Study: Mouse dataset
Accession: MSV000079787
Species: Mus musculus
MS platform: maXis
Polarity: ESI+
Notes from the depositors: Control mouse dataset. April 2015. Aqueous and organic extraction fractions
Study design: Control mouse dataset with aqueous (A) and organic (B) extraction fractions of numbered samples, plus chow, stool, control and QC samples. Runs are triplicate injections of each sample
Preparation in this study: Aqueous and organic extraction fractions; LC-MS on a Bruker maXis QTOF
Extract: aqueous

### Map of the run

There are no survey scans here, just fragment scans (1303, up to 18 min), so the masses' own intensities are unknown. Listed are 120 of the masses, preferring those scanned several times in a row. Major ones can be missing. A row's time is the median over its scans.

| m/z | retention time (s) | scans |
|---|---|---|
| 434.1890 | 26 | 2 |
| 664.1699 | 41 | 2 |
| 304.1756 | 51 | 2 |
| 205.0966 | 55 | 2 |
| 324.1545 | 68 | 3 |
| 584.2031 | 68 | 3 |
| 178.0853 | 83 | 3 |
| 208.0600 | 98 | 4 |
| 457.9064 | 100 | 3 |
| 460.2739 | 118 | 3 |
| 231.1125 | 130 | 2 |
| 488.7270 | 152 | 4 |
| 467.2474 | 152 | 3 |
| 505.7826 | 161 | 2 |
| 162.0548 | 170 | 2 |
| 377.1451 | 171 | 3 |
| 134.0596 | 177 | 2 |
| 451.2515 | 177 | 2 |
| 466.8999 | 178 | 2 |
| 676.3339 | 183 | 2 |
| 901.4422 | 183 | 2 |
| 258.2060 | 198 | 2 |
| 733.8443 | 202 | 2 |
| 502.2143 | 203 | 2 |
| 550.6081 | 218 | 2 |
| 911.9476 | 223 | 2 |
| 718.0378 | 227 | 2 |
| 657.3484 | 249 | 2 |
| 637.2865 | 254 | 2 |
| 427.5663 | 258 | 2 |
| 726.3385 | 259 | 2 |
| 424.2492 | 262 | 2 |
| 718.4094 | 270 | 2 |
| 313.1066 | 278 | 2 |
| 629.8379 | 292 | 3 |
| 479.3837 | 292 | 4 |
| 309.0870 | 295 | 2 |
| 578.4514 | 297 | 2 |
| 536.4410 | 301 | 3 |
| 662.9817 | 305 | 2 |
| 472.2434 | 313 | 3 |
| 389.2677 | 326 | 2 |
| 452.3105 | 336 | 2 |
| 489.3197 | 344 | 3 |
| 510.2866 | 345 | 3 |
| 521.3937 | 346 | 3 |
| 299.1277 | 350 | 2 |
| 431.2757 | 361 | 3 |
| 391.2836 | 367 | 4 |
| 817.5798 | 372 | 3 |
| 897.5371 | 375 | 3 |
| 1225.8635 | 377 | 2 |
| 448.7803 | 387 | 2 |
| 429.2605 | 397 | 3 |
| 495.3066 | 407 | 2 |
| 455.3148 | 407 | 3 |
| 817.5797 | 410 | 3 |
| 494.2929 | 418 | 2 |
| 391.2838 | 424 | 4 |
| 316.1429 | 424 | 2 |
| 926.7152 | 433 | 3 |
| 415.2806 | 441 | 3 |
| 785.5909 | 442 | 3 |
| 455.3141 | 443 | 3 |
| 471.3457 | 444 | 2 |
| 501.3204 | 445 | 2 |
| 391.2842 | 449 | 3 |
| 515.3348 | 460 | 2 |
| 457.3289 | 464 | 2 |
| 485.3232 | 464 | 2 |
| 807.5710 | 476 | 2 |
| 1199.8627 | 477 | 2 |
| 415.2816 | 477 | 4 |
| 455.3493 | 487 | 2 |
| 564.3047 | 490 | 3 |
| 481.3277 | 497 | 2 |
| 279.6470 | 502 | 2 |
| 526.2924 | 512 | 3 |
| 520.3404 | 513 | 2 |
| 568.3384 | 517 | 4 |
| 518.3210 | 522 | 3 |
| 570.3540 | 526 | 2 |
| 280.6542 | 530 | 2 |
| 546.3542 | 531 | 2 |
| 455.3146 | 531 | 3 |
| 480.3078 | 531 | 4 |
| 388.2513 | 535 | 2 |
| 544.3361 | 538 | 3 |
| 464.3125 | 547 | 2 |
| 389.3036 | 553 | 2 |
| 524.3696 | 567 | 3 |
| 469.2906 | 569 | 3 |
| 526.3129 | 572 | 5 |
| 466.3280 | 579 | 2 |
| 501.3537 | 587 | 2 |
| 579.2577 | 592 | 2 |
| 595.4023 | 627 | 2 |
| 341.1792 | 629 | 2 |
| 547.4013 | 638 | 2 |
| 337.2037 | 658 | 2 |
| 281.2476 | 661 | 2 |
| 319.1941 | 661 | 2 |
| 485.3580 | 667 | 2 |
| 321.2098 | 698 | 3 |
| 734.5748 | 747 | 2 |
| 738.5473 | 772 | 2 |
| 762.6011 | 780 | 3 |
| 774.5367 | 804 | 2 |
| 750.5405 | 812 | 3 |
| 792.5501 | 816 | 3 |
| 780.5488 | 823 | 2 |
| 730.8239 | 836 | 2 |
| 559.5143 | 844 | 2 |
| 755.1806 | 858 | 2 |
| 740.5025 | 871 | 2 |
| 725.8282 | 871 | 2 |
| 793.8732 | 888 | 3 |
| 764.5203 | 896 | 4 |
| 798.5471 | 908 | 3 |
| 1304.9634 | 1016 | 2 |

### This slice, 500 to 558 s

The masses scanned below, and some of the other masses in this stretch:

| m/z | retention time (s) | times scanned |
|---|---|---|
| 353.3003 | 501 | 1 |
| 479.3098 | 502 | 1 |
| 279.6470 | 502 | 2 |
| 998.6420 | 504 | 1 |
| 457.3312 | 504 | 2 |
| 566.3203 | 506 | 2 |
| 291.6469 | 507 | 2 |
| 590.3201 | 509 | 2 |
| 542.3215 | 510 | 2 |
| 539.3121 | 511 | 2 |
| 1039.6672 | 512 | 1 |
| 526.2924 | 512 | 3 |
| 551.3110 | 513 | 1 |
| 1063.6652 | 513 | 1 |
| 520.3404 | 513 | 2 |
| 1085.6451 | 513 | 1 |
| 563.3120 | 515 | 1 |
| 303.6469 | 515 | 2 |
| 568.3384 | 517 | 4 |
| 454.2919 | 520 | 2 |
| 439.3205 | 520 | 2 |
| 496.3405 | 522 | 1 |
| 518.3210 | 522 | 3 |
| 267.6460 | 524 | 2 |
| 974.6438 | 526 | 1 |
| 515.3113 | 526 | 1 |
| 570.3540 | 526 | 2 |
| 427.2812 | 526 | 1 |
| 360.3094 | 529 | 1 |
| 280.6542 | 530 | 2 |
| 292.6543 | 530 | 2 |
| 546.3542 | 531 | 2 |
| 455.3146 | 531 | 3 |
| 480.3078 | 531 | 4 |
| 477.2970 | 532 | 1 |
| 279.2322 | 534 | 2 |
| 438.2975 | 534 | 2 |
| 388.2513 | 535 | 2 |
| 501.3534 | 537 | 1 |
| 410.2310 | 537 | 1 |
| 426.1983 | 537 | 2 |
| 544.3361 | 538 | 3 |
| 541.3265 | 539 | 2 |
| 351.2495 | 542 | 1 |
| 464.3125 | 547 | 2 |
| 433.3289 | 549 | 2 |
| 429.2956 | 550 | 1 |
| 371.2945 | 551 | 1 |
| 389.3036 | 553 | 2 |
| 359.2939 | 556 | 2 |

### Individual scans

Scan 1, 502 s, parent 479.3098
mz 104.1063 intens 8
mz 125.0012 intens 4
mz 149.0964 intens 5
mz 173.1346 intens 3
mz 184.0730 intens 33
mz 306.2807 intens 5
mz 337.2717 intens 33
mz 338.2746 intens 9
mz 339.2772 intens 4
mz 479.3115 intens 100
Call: Fragments with one fitting formula: 149.0964 C10H13O+, 104.1063 C5H14NO+. Often a marker: 104.1063 (choline); isomers are possible.

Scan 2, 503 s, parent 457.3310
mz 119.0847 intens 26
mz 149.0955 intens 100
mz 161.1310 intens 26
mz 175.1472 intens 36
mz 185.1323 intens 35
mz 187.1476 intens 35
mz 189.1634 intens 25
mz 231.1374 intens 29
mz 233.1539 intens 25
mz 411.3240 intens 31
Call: Ion C29H45O4+, likely [M+H]+ of C29H44O4; structure open.
Structure candidates for C29H44O4 [M+H]+, most likely first: 0.11 30-Norhederagenin, C=C1CCC2(C(=O)O)CCC3(C)C(=CCC4C5(C)CCC(O)C(C)(CO)C5CCC43C)C2C1; 0.04 CC(C)=CCCC1=C2C(CC3(C)C2CC(O)C2C4(C)CCC(O)C(C)C4CCC23C)OC1=O; 0.85 not listed
Assigned peaks: 119.0847 C9H11+; 149.0955 C10H13O+; 161.1310 C12H17+; 175.1472 C13H19+; 185.1323 C14H17+; 187.1476 C14H19+; 189.1634 C14H21+; 231.1374 C15H19O2+; 233.1539 C15H21O2+; 411.3240 C28H43O2+

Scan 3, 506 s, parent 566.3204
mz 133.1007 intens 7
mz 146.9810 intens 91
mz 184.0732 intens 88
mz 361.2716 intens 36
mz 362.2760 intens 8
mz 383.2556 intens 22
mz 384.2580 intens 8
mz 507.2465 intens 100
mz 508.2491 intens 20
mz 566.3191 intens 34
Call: Ion C28H50NNaO7P+, likely [M+Na]+ of C28H50NO7P; structure open. Likely class: Glycerophospholipids.
Assigned peaks: 133.1007 C10H13+; 146.9810 C2H5NaO4P+; 507.2465 C25H41NaO7P+; 566.3191 C28H50NNaO7P+ precursor

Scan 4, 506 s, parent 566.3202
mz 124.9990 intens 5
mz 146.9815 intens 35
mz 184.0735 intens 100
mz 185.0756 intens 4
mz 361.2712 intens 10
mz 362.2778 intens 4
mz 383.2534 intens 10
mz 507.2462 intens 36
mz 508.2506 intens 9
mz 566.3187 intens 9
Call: The ion is C28H50NNaO7P+. Likely class: Glycerophospholipids.
Assigned peaks: 146.9815 C2H5NaO4P+; 507.2462 C25H41NaO7P+; 566.3187 C28H50NNaO7P+ precursor

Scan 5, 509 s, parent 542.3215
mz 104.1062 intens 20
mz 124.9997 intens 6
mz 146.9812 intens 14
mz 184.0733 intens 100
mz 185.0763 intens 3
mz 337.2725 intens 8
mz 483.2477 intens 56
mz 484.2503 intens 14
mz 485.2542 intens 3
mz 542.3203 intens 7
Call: Best ion formula, uncertain: C26H50NNaO7P+. Likely class: Glycerophospholipids.
Assigned peaks: 104.1062 C5H14NO+; 146.9812 C2H5NaO4P+; 337.2725 C21H37O3+; 483.2477 C23H41NaO7P+; 542.3203 C26H50NNaO7P+ precursor

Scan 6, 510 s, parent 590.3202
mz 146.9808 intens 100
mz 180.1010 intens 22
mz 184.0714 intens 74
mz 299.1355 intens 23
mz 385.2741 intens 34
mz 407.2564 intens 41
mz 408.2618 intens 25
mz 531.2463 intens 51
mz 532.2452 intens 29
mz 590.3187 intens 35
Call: Tentatively the lipid LPC 22:6 (C30H50NO7P, [M+Na]+).
Assigned peaks: 146.9808 C2H5NaO4P+; 180.1010 C10H14NO2+; 299.1355 C13H25NaO4P+; 531.2463 C27H41NaO7P+; 590.3187 C30H50NNaO7P+ precursor

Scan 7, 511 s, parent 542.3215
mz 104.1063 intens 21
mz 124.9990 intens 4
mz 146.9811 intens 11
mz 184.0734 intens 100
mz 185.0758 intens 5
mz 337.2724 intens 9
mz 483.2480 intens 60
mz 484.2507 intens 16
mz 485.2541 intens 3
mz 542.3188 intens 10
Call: The ion is C26H50NNaO7P+.
Assigned peaks: 104.1063 C5H14NO+; 146.9811 C2H5NaO4P+; 337.2724 C21H37O3+; 483.2480 C23H41NaO7P+; 542.3188 C26H50NNaO7P+ precursor

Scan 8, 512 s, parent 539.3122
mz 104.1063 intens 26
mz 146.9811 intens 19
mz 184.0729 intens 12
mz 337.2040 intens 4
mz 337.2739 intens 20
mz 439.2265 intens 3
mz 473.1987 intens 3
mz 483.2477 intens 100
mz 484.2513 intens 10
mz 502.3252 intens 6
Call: Precursor loses C4H8 to 483.2477. Fragments with one fitting formula: 104.1063 C5H14NO+. Often a marker: 104.1063 (choline); isomers are possible.

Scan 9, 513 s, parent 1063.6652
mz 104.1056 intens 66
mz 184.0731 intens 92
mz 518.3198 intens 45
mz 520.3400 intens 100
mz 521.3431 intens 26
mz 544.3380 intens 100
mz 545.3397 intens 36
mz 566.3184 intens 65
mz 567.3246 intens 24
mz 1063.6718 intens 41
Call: Best ion formula, uncertain: C52H100N2NaO14P2+. What was isolated is the M+2 isotope of that ion.

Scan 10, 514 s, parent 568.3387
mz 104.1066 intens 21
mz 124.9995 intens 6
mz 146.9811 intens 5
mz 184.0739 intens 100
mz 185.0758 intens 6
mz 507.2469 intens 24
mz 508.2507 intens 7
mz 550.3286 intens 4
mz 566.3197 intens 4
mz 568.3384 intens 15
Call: Likely the lipid LPC 22:6 (C30H50NO7P, [M+H]+).
Assigned peaks: 104.1066 C5H14NO+; 124.9995 C2H6O4P+; 550.3286 C30H49NO6P+; 568.3384 C30H51NO7P+ precursor

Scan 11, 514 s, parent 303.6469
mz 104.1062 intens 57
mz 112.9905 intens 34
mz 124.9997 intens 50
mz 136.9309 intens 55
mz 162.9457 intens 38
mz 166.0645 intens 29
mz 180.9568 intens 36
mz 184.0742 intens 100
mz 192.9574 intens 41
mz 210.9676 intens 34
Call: No annotation.

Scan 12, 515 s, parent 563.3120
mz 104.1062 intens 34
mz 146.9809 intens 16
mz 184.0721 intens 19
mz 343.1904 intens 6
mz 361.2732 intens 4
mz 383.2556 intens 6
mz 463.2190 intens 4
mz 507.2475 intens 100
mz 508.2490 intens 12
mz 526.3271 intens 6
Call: Precursor loses C4H8 to 507.2475. Fragments with one fitting formula: 104.1062 C5H14NO+. Often a marker: 104.1062 (choline); isomers are possible.

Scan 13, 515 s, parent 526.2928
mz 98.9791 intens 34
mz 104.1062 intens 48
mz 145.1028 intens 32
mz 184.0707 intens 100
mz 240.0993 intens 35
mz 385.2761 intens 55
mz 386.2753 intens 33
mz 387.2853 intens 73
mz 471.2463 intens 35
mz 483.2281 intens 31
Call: Best ion formula, uncertain: C27H45NO7P+.

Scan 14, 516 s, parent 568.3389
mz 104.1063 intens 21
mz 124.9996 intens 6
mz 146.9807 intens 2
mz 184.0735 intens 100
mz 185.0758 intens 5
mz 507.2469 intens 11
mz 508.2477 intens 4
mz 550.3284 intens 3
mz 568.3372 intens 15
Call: Likely the lipid LPC 22:6 (C30H50NO7P, [M+H]+).
Assigned peaks: 104.1063 C5H14NO+; 124.9996 C2H6O4P+; 568.3372 C30H51NO7P+ precursor

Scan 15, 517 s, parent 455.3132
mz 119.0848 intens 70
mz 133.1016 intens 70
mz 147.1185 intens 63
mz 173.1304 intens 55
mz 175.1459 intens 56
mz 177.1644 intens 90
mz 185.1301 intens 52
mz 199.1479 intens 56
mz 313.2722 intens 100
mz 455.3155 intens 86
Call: Best ion formula, uncertain: C29H43O4+. This scan alone may not settle the call.
Assigned peaks: 119.0848 C9H11+; 133.1016 C10H13+; 173.1304 C13H17+; 175.1459 C13H19+; 185.1301 C14H17+; 199.1479 C15H19+; 313.2722 C19H37O3+; 455.3155 C29H43O4+ precursor

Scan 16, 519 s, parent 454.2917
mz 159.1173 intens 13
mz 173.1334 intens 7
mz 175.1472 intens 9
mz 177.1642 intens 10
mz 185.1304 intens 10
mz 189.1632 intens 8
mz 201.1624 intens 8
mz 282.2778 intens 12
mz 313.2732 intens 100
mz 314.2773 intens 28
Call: LPE 16:0, C21H44NO7P, [M+H]+; lysophosphatidylethanolamine by its class-specific fragments.
Assigned peaks: 175.1472 C13H19+; 185.1304 C14H17+; 189.1632 C14H21+; 201.1624 C15H21+; 282.2778 C18H36NO+; 313.2732 C19H37O3+

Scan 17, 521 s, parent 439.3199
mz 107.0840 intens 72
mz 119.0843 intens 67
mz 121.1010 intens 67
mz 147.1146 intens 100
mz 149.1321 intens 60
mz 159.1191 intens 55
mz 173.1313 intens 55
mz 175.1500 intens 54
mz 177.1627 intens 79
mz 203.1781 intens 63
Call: Best ion formula, uncertain: C29H43O3+.
Assigned peaks: 107.0840 C8H11+; 119.0843 C9H11+; 121.1010 C9H13+; 149.1321 C11H17+; 173.1313 C13H17+; 177.1627 C13H21+; 203.1781 C15H23+

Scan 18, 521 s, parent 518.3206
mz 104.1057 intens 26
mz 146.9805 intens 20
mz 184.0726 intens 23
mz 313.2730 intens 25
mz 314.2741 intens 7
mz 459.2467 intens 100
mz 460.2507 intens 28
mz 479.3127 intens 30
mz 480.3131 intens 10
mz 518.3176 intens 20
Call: Lipid LPC 16:0 (C24H50NO7P, [M+Na]+); chains and positions are not fixed.
Assigned peaks: 104.1057 C5H14NO+; 146.9805 C2H5NaO4P+; 313.2730 C19H37O3+; 459.2467 C21H41NaO7P+; 479.3127 C24H48O7P+; 518.3176 C24H50NNaO7P+ precursor

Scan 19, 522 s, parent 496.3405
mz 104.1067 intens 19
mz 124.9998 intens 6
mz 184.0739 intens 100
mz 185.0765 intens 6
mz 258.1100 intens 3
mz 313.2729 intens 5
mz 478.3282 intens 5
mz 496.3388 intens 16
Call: Comes out with scan 18, and the two masses fit one molecule, C24H50NO7P, as [M+Na]+ there and [M+H]+ here. [M+H]+ of LPC 16:0, C24H50NO7P (rule-based lipid annotation).
Assigned peaks: 104.1067 C5H14NO+; 124.9998 C2H6O4P+; 313.2729 C19H37O3+; 478.3282 C24H49NO6P+; 496.3388 C24H51NO7P+ precursor

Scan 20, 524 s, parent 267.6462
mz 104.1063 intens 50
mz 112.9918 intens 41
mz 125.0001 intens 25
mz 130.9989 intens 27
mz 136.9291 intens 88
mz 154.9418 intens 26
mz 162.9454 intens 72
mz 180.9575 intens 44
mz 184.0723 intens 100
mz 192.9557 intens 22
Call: Reads as inorganic or metal-containing ion. This scan alone may not settle the call.

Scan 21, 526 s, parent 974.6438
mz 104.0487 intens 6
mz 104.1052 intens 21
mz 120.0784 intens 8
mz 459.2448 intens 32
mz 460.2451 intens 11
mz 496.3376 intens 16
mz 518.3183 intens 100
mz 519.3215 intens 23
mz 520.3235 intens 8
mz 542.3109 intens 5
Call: Best ion formula, uncertain: C48H98NO14P2+. This ion alone may not settle the call.
Assigned peaks: 104.0487 C7H6N+

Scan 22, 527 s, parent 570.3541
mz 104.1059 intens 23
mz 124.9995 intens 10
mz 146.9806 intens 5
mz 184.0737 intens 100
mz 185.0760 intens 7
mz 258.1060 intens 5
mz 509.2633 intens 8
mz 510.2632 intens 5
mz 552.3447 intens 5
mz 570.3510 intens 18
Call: Likely the lipid LPC 22:5 (C30H52NO7P, [M+H]+).
Assigned peaks: 104.1059 C5H14NO+; 124.9995 C2H6O4P+; 552.3447 C30H51NO6P+; 570.3510 C30H53NO7P+ precursor

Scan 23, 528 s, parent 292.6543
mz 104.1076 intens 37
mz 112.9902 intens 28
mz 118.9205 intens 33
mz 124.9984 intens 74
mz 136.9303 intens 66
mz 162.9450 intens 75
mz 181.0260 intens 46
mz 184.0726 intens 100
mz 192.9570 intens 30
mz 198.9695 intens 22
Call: Not annotated.

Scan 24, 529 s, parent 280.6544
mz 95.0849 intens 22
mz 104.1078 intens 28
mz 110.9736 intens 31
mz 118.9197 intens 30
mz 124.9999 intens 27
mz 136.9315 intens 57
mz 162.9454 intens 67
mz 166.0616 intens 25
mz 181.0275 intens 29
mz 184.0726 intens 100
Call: Reads as inorganic or metal-containing ion. This scan alone may not settle the call.

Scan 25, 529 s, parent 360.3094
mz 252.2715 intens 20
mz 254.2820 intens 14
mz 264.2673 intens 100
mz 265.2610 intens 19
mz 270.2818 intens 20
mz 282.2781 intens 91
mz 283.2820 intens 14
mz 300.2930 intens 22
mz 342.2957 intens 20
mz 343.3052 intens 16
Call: Tentatively the lipid Cer 20:0;O3 (C20H41NO4, [M+H]+).
Assigned peaks: 254.2820 C17H36N+; 264.2673 C18H34N+; 282.2781 C18H36NO+

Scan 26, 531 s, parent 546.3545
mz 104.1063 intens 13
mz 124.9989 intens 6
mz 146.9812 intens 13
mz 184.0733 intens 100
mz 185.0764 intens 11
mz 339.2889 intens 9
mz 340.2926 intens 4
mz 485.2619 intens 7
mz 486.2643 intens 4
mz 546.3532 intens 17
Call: Likely the lipid LPC 20:3 (C28H52NO7P, [M+H]+).
Assigned peaks: 104.1063 C5H14NO+; 124.9989 C2H6O4P+; 339.2889 C21H39O3+; 546.3532 C28H53NO7P+ precursor

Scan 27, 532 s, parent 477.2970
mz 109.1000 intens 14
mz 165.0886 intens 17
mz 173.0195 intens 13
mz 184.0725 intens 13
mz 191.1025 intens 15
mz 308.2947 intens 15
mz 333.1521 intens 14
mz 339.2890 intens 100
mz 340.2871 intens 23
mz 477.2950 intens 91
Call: The ion is C29H42NaO4+. This ion alone may not settle the call.
Assigned peaks: 109.1000 C8H13+; 165.0886 C8H14NaO2+; 173.0195 C8H6NaO3+; 191.1025 C10H16NaO2+; 339.2890 C21H39O3+; 477.2950 C29H42NaO4+ precursor

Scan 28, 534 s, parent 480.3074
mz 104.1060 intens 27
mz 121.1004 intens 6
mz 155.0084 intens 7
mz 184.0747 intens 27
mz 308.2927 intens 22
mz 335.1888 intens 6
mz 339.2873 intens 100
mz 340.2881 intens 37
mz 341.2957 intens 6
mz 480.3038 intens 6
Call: The ion is C23H47NO7P+. Likely class: Glycerophospholipids.
Assigned peaks: 104.1060 C5H14NO+; 121.1004 C9H13+; 155.0084 C3H8O5P+; 184.0747 C12H10NO+; 308.2927 C20H38NO+; 339.2873 C21H39O3+; 480.3038 C23H47NO7P+ precursor

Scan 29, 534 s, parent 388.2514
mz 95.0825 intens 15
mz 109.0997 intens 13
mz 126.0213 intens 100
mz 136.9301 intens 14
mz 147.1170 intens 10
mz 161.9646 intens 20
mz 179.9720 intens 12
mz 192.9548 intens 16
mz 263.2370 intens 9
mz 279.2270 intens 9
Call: Likely the lipid FA 18:2 amide of taurine (C20H37NO4S, [M+H]+).
Assigned peaks: 109.0997 C8H13+; 126.0213 C2H8NO3S+; 147.1170 C11H15+; 263.2370 C18H31O+

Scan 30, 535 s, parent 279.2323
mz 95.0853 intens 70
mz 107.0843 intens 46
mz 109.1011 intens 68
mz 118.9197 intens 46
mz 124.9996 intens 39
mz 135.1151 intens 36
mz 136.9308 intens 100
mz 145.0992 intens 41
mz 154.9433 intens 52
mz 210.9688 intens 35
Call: Fragments with one fitting formula: 109.1011 C8H13+, 95.0853 C7H11+.

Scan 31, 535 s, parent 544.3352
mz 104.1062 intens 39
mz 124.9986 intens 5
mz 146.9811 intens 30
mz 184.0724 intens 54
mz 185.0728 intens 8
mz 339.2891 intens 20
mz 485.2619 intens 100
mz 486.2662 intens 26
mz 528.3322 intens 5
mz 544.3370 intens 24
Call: Ion C26H52NNaO7P+, likely [M+Na]+ of C26H52NO7P; structure open. Likely class: Glycerophospholipids.
Assigned peaks: 104.1062 C5H14NO+; 146.9811 C2H5NaO4P+; 339.2891 C21H39O3+; 485.2619 C23H43NaO7P+; 544.3370 C26H52NNaO7P+ precursor

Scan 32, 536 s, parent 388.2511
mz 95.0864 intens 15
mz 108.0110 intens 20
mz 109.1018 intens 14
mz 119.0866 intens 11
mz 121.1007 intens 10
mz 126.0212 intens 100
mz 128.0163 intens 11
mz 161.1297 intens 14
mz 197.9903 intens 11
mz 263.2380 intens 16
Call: Likely the lipid FA 18:2 amide of taurine (C20H37NO4S, [M+H]+).
Assigned peaks: 108.0110 C2H6NO2S+; 109.1018 C8H13+; 121.1007 C9H13+; 126.0212 C2H8NO3S+; 128.0163 C5H6NOS+

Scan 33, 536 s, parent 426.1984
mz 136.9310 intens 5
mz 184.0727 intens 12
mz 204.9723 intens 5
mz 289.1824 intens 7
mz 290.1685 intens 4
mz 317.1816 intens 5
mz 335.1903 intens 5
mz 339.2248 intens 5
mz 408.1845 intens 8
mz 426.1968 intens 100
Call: Precursor loses H2O to 408.1845.

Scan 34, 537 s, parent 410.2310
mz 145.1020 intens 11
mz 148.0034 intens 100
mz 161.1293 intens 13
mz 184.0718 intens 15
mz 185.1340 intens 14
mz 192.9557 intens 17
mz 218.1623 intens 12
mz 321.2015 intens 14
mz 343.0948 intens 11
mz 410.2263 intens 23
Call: Comes out with scan 29, and the two masses fit one molecule, C20H37NO4S, as [M+H]+ there and [M+Na]+ here. Likely the lipid FA 18:2 amide of taurine (C20H37NO4S, [M+Na]+). This ion alone may not settle the call.
Assigned peaks: 148.0034 C2H7NNaO3S+; 185.1340 C11H21S+; 321.2015 C17H30NaO4+

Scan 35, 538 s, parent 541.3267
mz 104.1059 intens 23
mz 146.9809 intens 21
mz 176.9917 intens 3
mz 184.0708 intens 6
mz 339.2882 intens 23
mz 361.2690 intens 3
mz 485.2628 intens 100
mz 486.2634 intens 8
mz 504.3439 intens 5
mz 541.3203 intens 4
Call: Precursor loses C4H8 to 485.2628. Fragments with one fitting formula: 104.1059 C5H14NO+. Often a marker: 104.1059 (choline); isomers are possible.

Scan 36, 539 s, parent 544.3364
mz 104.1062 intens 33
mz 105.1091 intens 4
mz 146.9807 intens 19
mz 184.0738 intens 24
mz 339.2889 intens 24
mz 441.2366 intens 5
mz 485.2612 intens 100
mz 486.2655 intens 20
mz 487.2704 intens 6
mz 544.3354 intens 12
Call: Best ion formula, uncertain: C26H52NNaO7P+. Likely class: Glycerophospholipids. This scan alone may not settle the call.
Assigned peaks: 104.1062 C5H14NO+; 146.9807 C2H5NaO4P+; 339.2889 C21H39O3+; 441.2366 C21H39NaO6P+; 485.2612 C23H43NaO7P+; 544.3354 C26H52NNaO7P+ precursor

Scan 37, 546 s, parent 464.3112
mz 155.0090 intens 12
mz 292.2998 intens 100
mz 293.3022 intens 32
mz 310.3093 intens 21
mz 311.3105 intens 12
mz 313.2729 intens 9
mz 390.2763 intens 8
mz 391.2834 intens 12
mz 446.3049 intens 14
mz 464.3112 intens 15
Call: Ion C23H47NO6P+, likely [M+H]+ of C23H46NO6P; structure open. Likely class: Glycerophospholipids.
Structure candidates for C23H46NO6P [M+H]+, most likely first: 0.14 CCCCCC=CCC=CCCCCCCCCNCCOP(=O)(O)OCC(O)CO (in silico); 0.86 not listed
Assigned peaks: 155.0090 C3H8O5P+; 292.2998 C20H38N+; 310.3093 C20H40NO+; 313.2729 C19H37O3+; 390.2763 C20H41NO4P+; 464.3112 C23H47NO6P+ precursor

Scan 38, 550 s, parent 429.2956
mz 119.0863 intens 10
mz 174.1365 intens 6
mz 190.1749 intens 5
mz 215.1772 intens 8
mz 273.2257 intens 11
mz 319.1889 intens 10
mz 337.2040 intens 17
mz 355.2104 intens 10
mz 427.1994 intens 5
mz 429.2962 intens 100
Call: Best ion formula, uncertain: C27H41O4+. The call may need more than this one scan.

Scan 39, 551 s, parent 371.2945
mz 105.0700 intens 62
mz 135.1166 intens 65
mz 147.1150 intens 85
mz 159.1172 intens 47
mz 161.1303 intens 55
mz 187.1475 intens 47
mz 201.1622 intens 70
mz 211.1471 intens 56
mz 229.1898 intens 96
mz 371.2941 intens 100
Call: The ion is C25H39O2+.

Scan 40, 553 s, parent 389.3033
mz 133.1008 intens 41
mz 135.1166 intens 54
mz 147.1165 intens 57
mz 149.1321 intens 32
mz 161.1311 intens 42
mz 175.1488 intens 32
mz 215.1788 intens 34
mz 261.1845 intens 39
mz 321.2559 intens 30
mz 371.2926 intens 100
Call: The ion is C25H41O3+. Likely class: Steroids and steroid derivatives.
Structure candidates for C25H42O4 [M+H-H2O]+, most likely first: 0.23 Methyl Deoxycholate, COC(=O)CCC(C)C1CCC2C3CCC4CC(O)CCC4(C)C3CC(O)C12C; 0.03 COC1CCC2(C)C(CCC3C2CC(O)C2(C)C(C(C)CCC(=O)O)CCC32)C1; 0.74 not listed
Assigned peaks: 133.1008 C10H13+; 135.1166 C10H15+; 147.1165 C11H15+; 149.1321 C11H17+; 161.1311 C12H17+; 215.1788 C16H23+; 261.1845 C17H25O2+; 321.2559 C24H33+; 371.2926 C25H39O2+

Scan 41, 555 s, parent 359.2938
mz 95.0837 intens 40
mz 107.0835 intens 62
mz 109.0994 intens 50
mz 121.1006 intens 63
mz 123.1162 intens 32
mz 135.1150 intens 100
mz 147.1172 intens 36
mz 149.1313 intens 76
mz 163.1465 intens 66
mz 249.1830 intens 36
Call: [M+H-H2O]+ of C24H40O3; a weak lead is Lithocholic acid, CC(CCC(=O)O)C1CCC2C3CCC4CC(O)CCC4(C)C3CCC12C or something close to it. Likely class: Steroids and steroid derivatives.
Structure candidates for C24H40O3 [M+H-H2O]+, most likely first: 0.47 Lithocholic acid, CC(CCC(=O)O)C1CCC2C3CCC4CC(O)CCC4(C)C3CCC12C; 0.04 CC(CCC(=O)O)C1CCC2C3CCC4CCCC(O)C4(C)C3CCC12C; 0.03 CC(CCC1CCC2C3CCC4CC(O)CCC4(C)C3CCC12C)C(=O)O; 0.46 not listed
Assigned peaks: 109.0994 C8H13+; 121.1006 C9H13+; 123.1162 C9H15+; 135.1150 C10H15+; 147.1172 C11H15+; 149.1313 C11H17+; 163.1465 C12H19+; 249.1830 C16H25O2+

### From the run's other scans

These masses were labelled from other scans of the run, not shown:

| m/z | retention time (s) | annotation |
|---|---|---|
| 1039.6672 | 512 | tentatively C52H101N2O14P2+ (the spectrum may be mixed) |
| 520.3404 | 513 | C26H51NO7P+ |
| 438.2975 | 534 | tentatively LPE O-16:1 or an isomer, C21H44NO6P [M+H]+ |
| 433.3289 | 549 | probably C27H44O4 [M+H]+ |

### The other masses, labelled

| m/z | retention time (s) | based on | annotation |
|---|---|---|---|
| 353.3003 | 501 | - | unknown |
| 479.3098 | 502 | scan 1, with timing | probably [M+Na]+ of the molecule that gives 457.3312 (C29H44O4) |
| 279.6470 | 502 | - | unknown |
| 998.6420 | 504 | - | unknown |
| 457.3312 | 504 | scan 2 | probably C29H44O4 [M+H]+ |
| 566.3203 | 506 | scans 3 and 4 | probably C28H50NO7P [M+Na]+ |
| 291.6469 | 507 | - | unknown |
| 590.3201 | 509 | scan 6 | tentatively LPC 22:6, C30H50NO7P [M+Na]+ |
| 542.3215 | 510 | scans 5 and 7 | tentatively C26H50NNaO7P+ |
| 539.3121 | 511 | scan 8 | unknown |
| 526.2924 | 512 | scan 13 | tentatively C27H45NO7P+ |
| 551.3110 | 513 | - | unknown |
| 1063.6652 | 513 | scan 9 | perhaps an isotope peak of C52H100N2NaO14P2+ |
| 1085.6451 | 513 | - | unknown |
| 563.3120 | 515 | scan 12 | unknown |
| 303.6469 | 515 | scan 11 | unknown |
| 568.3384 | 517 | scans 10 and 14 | likely LPC 22:6, C30H50NO7P [M+H]+ |
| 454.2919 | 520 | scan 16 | LPE 16:0, C21H44NO7P [M+H]+ |
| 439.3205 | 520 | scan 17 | tentatively C29H43O3+ |
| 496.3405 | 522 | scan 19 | LPC 16:0, C24H50NO7P [M+H]+ |
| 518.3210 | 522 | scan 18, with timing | probably [M+Na]+ of the molecule that gives 496.3405 (LPC 16:0) |
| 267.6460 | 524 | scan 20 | probably an inorganic or metal-containing ion |
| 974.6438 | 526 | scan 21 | tentatively C48H98NO14P2+ |
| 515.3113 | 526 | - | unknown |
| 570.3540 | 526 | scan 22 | likely LPC 22:5, C30H52NO7P [M+H]+ |
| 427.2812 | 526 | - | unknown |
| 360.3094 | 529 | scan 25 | tentatively Cer 20:0;O3, C20H41NO4 [M+H]+ |
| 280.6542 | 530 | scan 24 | probably an inorganic or metal-containing ion |
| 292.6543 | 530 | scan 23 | unknown |
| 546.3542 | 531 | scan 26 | likely LPC 20:3, C28H52NO7P [M+H]+ |
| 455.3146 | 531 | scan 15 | tentatively C29H43O4+ |
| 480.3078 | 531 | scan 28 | C23H47NO7P+ |
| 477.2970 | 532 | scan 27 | probably C29H42NaO4+ |
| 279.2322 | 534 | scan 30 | unknown |
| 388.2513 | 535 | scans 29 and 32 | likely FA 18:2 amide of taurine, C20H37NO4S [M+H]+ |
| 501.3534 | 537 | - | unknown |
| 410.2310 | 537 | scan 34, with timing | probably [M+Na]+ of the molecule that gives 388.2513 (likely FA 18:2 amide of taurine) |
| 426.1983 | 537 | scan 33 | unknown |
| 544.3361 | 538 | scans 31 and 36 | probably C26H52NO7P [M+Na]+ |
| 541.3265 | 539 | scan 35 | unknown |
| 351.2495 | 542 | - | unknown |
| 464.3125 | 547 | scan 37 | probably C23H46NO6P [M+H]+ |
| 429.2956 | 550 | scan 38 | tentatively C27H41O4+ |
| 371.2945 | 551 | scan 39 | probably C25H39O2+ |
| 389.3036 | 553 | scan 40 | C25H41O3+ |
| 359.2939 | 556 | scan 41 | tentatively Lithocholic acid or an isomer, C24H40O3 [M+H-H2O]+ |

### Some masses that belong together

- At 504 s, 2 masses probably come from one molecule, C29H44O4: 457.3312 [M+H]+ and 479.3098 [M+Na]+.
- At 522 s, 2 masses probably come from one molecule, LPC 16:0 (C24H50NO7P): 496.3405 [M+H]+ and 518.3210 [M+Na]+.
- At 535 s, 2 masses probably come from one molecule, likely FA 18:2 amide of taurine (C20H37NO4S): 388.2513 [M+H]+ and 410.2310 [M+Na]+.